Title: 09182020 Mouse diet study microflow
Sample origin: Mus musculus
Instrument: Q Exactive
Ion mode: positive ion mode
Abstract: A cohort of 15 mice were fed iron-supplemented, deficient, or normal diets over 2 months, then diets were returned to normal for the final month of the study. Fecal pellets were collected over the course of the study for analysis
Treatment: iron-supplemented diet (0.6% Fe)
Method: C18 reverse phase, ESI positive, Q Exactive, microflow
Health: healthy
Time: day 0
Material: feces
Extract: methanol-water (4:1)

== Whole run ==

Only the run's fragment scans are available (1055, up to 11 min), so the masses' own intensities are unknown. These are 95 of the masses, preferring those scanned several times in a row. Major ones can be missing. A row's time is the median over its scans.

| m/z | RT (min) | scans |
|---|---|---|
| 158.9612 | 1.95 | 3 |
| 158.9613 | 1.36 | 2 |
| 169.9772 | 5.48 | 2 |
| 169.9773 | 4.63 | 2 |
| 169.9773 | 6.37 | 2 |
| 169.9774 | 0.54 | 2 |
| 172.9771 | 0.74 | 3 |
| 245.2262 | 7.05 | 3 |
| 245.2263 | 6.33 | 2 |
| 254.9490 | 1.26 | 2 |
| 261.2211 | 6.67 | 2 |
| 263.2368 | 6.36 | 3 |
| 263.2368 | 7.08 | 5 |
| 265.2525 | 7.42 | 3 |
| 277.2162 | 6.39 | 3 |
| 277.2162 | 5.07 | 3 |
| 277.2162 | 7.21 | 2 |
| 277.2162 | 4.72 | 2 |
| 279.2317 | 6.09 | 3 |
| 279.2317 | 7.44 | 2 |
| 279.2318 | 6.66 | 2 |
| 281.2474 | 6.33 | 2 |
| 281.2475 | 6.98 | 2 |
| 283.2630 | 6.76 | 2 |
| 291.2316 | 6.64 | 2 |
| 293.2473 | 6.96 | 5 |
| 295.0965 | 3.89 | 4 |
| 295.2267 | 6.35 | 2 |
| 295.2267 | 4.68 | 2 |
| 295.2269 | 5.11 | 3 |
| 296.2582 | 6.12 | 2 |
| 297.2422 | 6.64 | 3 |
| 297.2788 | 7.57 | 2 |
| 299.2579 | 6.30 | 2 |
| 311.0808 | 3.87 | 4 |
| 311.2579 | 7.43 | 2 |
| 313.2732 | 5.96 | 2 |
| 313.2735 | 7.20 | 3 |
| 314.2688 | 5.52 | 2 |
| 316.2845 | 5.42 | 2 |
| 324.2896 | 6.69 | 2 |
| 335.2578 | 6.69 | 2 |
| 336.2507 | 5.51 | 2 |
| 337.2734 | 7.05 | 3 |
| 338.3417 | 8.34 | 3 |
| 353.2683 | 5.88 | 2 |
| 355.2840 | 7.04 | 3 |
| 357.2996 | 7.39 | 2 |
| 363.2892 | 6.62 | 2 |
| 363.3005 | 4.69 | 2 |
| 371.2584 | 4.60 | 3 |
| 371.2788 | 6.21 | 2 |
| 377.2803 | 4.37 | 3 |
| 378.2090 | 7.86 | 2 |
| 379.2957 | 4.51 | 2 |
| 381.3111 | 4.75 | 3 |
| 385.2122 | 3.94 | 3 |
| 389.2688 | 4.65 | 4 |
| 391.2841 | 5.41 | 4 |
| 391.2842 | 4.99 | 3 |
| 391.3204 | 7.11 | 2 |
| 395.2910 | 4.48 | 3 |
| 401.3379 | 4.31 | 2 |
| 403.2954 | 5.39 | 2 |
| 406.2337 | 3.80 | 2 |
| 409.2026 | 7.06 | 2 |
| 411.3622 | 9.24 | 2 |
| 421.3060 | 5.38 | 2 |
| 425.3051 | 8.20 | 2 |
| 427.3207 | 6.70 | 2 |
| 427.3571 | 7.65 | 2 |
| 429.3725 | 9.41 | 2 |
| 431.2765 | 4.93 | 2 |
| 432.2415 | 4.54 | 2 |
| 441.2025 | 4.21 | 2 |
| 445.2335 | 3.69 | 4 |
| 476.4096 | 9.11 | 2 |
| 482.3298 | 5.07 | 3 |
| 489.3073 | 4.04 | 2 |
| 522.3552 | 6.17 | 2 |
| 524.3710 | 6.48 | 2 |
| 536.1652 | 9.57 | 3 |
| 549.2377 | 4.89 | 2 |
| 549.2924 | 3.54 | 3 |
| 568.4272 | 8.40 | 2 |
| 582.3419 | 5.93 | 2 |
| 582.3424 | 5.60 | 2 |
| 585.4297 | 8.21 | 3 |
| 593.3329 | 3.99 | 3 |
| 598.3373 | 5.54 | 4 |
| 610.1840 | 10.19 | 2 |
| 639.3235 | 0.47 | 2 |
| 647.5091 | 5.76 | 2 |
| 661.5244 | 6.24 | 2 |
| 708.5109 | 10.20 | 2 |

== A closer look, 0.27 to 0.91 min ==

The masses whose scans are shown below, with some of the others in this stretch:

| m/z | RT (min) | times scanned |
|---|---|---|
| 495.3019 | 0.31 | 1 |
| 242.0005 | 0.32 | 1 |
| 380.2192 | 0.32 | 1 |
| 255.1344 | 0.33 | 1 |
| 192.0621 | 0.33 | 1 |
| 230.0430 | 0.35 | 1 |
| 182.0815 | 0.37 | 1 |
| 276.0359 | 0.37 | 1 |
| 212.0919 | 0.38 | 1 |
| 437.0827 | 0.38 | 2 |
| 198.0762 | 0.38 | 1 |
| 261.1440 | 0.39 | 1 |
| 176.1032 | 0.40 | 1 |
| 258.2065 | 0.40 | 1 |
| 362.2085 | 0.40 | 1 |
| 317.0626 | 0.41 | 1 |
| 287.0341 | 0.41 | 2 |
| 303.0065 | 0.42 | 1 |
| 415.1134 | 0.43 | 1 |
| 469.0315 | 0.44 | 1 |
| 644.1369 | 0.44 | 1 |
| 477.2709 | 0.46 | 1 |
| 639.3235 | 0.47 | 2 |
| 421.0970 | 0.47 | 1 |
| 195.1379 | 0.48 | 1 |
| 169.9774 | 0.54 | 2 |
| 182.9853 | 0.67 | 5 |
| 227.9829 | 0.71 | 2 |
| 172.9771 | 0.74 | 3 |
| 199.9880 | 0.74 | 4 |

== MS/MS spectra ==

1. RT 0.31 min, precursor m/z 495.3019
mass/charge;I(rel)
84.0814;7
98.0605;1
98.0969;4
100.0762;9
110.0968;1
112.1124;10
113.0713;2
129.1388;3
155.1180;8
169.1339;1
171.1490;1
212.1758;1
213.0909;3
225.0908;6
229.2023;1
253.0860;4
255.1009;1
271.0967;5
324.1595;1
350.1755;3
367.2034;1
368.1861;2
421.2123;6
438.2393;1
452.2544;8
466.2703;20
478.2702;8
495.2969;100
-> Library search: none. No confident formula. Fragments with one fitting formula: 169.1339 C9H17N2O+, 155.1180 C8H15N2O+, 129.1388 C7H17N2+, 113.0713 C5H9N2O+, 112.1124 C7H14N+, 110.0968 C7H12N+, 100.0762 C5H10NO+, 98.0969 C6H12N+, 98.0605 C5H8NO+, 84.0814 C5H10N+. Commonly read as 84.0814 (lysine or pipecolate immonium), though other structures fit.

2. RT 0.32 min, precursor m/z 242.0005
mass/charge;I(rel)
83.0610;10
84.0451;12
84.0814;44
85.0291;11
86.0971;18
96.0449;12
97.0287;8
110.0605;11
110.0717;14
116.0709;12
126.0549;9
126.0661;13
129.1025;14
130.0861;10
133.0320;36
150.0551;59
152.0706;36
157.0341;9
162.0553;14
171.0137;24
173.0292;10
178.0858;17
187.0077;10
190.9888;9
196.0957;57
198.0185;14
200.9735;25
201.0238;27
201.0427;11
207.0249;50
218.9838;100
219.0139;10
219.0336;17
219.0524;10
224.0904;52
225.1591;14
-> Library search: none. No confident formula.

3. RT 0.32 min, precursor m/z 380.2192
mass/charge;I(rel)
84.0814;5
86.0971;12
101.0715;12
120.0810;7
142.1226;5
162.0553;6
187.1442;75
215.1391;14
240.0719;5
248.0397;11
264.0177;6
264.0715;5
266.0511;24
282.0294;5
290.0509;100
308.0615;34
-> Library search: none. No confident formula. Fragments with one fitting formula: 120.0810 C8H10N+, 101.0715 C4H9N2O+, 86.0971 C5H12N+, 84.0814 C5H10N+.

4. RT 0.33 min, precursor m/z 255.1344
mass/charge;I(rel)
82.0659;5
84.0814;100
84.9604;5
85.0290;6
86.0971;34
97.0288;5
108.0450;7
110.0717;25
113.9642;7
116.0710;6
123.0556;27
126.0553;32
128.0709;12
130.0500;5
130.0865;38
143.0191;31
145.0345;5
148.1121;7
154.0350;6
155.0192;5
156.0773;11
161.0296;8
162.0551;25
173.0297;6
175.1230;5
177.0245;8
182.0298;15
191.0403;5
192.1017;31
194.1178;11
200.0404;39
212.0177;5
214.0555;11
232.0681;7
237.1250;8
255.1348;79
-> Ion formula probably C12H19N2O4+. A better scan would help confirm this. (p = 0.76).
Assigned peaks: 82.0659 = C5H8N+ | 84.0814 = C5H10N+ | 85.0290 = C4H5O2+ | 86.0971 = C5H12N+ | 97.0288 = C5H5O2+ | 108.0450 = C6H6NO+ | 116.0710 = C5H10NO2+ | 123.0556 = C6H7N2O+ | 126.0553 = C6H8NO2+ | 128.0709 = C6H10NO2+ | 130.0500 = C5H8NO3+ | 130.0865 = C6H12NO2+ | 148.1121 = C10H14N+ | 162.0551 = C9H8NO2+ | 175.1230 = C11H15N2+ (CH4O4 lost) | 192.1017 = C11H14NO2+ (CH5NO2 lost) | 194.1178 = C11H16NO2+ (CH3NO2 lost) | 255.1348 = C12H19N2O4+ (precursor)

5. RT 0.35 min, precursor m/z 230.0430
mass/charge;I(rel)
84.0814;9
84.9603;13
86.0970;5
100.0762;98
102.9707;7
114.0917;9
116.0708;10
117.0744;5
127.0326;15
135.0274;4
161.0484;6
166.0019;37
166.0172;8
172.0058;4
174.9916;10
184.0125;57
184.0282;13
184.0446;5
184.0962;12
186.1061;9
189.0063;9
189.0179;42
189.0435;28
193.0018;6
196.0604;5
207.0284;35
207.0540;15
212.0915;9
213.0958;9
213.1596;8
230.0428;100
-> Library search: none. No confident formula. Fragments with one fitting formula: 116.0708 C5H10NO2+.

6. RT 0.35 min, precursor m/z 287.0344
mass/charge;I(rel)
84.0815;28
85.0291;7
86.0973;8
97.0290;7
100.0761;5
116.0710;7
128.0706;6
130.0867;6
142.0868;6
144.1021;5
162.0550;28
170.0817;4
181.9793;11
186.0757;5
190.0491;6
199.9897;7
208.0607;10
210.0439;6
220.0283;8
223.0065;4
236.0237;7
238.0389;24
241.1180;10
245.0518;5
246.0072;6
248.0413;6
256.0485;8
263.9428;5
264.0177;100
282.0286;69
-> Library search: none. No confident formula. Fragments with one fitting formula: 128.0706 C6H10NO2+, 97.0290 C5H5O2+, 85.0291 C4H5O2+, 84.0815 C5H10N+. Commonly read as 84.0815 (lysine or pipecolate immonium), though other structures fit.

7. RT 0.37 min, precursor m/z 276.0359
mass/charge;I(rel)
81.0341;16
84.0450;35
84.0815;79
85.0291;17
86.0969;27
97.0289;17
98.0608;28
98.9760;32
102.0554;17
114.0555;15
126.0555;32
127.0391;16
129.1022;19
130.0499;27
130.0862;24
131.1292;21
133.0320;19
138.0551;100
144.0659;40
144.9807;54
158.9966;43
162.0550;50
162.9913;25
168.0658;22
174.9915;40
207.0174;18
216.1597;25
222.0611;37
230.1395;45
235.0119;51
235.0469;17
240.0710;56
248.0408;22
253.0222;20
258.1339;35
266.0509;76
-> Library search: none. No confident formula. Mass differences fit CO to 248.0408. Fragments with one fitting formula: 130.0499 C5H8NO3+, 114.0555 C5H8NO2+, 102.0554 C4H8NO2+, 85.0291 C4H5O2+, 84.0450 C4H6NO+. Commonly read as 84.0450 (glutamate or glutamine fragment), though other structures fit.

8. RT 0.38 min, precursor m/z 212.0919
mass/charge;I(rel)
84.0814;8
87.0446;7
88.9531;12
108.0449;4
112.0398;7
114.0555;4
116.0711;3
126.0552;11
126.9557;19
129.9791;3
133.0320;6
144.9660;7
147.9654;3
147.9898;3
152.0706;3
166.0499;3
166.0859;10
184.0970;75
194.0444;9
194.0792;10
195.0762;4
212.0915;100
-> Ion formula probably C10H14NO4+. (p = 0.54).
Assigned peaks: 84.0814 = C5H10N+ | 87.0446 = C4H7O2+ | 108.0449 = C6H6NO+ | 112.0398 = C5H6NO2+ | 114.0555 = C5H8NO2+ (C5H6O2 lost) | 116.0711 = C5H10NO2+ (C5H4O2 lost) | 126.0552 = C6H8NO2+ (C4H6O2 lost) | 152.0706 = C8H10NO2+ (C2H4O2 lost) | 166.0499 = C8H8NO3+ (C2H6O lost) | 166.0859 = C9H12NO2+ (CH2O2 lost) | 184.0970 = C9H14NO3+ (CO lost) | 212.0915 = C10H14NO4+ (precursor)

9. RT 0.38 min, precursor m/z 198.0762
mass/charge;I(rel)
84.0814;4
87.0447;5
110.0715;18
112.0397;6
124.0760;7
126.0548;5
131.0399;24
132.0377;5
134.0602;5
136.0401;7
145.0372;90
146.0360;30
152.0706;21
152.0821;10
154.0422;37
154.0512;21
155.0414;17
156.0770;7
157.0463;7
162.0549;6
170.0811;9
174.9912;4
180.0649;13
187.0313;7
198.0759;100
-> C9H12NO4+; most likely C9H11NO4 as [M+H]+. No structure assigned. A better scan would help confirm this. (p = 0.83).
Assigned peaks: 84.0814 = C5H10N+ | 87.0447 = C4H7O2+ | 112.0397 = C5H6NO2+ (C4H6O2 lost) | 124.0760 = C7H10NO+ (C2H2O3 lost) | 126.0548 = C6H8NO2+ (C3H4O2 lost) | 134.0602 = C8H8NO+ (CH2O2 + H2O lost) | 136.0401 = C7H6NO2+ (C2H6O2 lost) | 146.0360 = C9H6O2+• | 152.0706 = C8H10NO2+ (CH2O2 lost) | 154.0512 = C7H8NO3+ (C2H4O lost) | 162.0549 = C9H8NO2+ (2 H2O lost) | 170.0811 = C8H12NO3+ (CO lost) | 198.0759 = C9H12NO4+ (precursor)
Chance of each structure for C9H11NO4 [M+H]+: 0.20 3-hydroxy-2-(4-hydroxyanilino)propanoic acid, O=C(O)C(CO)Nc1ccc(O)cc1 | 0.10 O=C(O)c1ccc(O)c(NCCO)c1 (in silico) | 0.70 not listed

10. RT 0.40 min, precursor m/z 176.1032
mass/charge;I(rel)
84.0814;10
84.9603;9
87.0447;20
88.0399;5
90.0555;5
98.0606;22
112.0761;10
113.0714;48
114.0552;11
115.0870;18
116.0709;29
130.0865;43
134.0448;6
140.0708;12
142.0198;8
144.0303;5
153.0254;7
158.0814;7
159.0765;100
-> Likely Citrulline, NC(=O)NCCCC(N)C(=O)O (C6H13N3O3, [M+H]+). (p = 0.84).
Assigned peaks: 84.0814 = C5H10N+ (CH4N2O3 lost) | 87.0447 = C4H7O2+ (C2H7N3O lost) | 88.0399 = C3H6NO2+ (C3H8N2O lost) | 90.0555 = C3H8NO2+ (C3H6N2O lost) | 98.0606 = C5H8NO+ (CH6N2O2 lost) | 113.0714 = C5H9N2O+ (CH5NO2 lost) | 114.0552 = C5H8NO2+ (CH6N2O lost) | 115.0870 = C5H11N2O+ (CH3NO2 lost) | 116.0709 = C5H10NO2+ (CH4N2O lost) | 159.0765 = C6H11N2O3+ (NH3 lost)
Chance of each structure for C6H13N3O3 [M+H]+: 0.84 Citrulline, NC(=O)NCCCC(N)C(=O)O | 0.16 not listed

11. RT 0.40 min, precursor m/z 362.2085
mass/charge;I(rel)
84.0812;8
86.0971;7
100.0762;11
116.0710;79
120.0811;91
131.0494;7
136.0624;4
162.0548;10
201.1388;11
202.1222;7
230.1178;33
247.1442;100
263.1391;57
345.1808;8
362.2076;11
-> Tentatively Val-Phe-Pro, CC(C)C(N)C(=O)NC(Cc1ccccc1)C(=O)N1CCCC1C(=O)O or a related isomer (C19H27N3O4, [M+H]+). (p = 0.52).
Assigned peaks: 84.0812 = C5H10N+ | 86.0971 = C5H12N+ | 100.0762 = C5H10NO+ | 116.0710 = C5H10NO2+ | 120.0811 = C8H10N+ | 131.0494 = C9H7O+ | 162.0548 = C9H8NO2+ | 201.1388 = C13H17N2+ | 202.1222 = C13H16NO+ | 230.1178 = C14H16NO2+ | 247.1442 = C14H19N2O2+ | 263.1391 = C14H19N2O3+ (C5H9NO lost) | 345.1808 = C19H25N2O4+ (NH3 lost) | 362.2076 = C19H28N3O4+ (precursor)

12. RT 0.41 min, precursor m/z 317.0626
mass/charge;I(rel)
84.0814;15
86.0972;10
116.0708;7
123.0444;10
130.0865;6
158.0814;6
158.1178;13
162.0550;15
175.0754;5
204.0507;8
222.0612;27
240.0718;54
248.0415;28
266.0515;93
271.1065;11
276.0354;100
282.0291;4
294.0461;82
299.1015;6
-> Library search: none. No confident formula. Fragments with one fitting formula: 158.0814 C7H12NO3+, 123.0444 C7H7O2+, 116.0708 C5H10NO2+, 86.0972 C5H12N+, 84.0814 C5H10N+. Commonly read as 84.0814 (lysine or pipecolate immonium), though other structures fit.

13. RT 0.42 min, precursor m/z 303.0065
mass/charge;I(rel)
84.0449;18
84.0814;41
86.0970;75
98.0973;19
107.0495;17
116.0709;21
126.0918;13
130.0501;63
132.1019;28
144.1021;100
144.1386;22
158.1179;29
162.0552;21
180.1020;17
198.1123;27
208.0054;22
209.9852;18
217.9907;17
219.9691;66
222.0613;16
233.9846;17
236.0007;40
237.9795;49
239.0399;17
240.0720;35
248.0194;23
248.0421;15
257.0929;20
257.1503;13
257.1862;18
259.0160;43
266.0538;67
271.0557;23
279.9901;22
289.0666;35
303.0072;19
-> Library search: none. No confident formula. Fragments with one fitting formula: 86.0970 C5H12N+, 84.0814 C5H10N+, 84.0449 C4H6NO+. Commonly read as 86.0970 (leucine or isoleucine immonium), 84.0814 (lysine or pipecolate immonium), 84.0449 (glutamate or glutamine fragment), though other structures fit.

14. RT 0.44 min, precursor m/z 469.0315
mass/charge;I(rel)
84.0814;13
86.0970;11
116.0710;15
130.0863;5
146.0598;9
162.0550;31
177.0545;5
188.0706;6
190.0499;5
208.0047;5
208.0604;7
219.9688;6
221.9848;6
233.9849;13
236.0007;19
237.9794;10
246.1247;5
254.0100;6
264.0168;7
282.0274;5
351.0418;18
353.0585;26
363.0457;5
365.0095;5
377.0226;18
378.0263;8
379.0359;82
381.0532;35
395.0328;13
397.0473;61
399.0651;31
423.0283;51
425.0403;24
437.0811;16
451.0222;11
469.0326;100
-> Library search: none. No confident formula. Mass differences fit H2O to 451.0222, CH2O2 to 423.0283, C2H2O3 to 395.0328. Fragments with one fitting formula: 130.0863 C6H12NO2+, 116.0710 C5H10NO2+, 86.0970 C5H12N+, 84.0814 C5H10N+. Commonly read as 84.0814 (lysine or pipecolate immonium), though other structures fit.

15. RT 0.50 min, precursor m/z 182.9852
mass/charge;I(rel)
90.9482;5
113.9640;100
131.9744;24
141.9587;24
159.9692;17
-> Likely inorganic or metal-containing ion. (p = 0.80)

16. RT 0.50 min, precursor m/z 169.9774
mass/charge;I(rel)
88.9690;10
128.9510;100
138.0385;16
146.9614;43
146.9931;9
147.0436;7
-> Likely inorganic or metal-containing ion. (p = 0.80)

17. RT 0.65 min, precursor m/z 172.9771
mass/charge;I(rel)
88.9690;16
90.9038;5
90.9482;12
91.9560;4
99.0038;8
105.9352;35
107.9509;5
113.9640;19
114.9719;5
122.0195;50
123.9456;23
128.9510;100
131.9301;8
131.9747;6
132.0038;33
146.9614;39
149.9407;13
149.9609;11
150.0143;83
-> Likely inorganic or metal-containing ion. (p = 0.80)

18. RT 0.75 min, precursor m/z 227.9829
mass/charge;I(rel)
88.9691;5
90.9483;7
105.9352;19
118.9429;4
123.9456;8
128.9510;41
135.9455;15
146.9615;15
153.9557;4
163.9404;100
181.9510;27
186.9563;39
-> Likely inorganic or metal-containing ion. (p = 0.80)

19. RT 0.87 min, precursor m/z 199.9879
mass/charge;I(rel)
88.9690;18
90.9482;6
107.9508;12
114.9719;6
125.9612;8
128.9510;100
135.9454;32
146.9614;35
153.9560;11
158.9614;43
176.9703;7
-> Likely inorganic or metal-containing ion. (p = 0.80)

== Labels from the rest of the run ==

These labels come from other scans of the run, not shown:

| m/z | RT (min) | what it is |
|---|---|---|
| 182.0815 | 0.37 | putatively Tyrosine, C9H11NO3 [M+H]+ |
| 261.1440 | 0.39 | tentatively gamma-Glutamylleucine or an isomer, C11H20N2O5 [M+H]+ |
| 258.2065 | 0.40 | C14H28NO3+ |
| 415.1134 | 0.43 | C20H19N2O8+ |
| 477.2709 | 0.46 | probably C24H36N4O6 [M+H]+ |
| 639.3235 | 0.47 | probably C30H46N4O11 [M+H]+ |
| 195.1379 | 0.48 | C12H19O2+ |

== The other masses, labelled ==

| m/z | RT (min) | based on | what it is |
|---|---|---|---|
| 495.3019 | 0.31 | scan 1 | no label |
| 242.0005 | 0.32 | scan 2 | no label |
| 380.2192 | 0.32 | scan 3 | no label |
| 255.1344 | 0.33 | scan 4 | tentatively C12H19N2O4+ |
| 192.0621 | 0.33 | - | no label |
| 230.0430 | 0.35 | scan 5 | no label |
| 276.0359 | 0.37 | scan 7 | no label |
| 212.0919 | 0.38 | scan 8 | tentatively C10H14NO4+ |
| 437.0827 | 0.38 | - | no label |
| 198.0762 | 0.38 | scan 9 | probably C9H11NO4 [M+H]+ |
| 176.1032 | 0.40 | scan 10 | likely Citrulline, C6H13N3O3 [M+H]+ |
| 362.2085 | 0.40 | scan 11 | tentatively Val-Phe-Pro or an isomer, C19H27N3O4 [M+H]+ |
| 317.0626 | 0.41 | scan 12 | no label |
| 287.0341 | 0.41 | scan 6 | no label |
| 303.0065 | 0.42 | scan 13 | no label |
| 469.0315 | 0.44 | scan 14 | no label |
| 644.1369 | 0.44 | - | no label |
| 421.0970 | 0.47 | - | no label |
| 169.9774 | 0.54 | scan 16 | probably an inorganic or metal-containing ion |
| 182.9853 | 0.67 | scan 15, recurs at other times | probably an inorganic or metal-containing ion (perhaps background, or a peak's tail) |
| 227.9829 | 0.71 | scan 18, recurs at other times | probably an inorganic or metal-containing ion (perhaps background, or a peak's tail) |
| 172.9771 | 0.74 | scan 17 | probably an inorganic or metal-containing ion |
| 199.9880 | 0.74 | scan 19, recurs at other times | probably an inorganic or metal-containing ion (perhaps background, or a peak's tail) |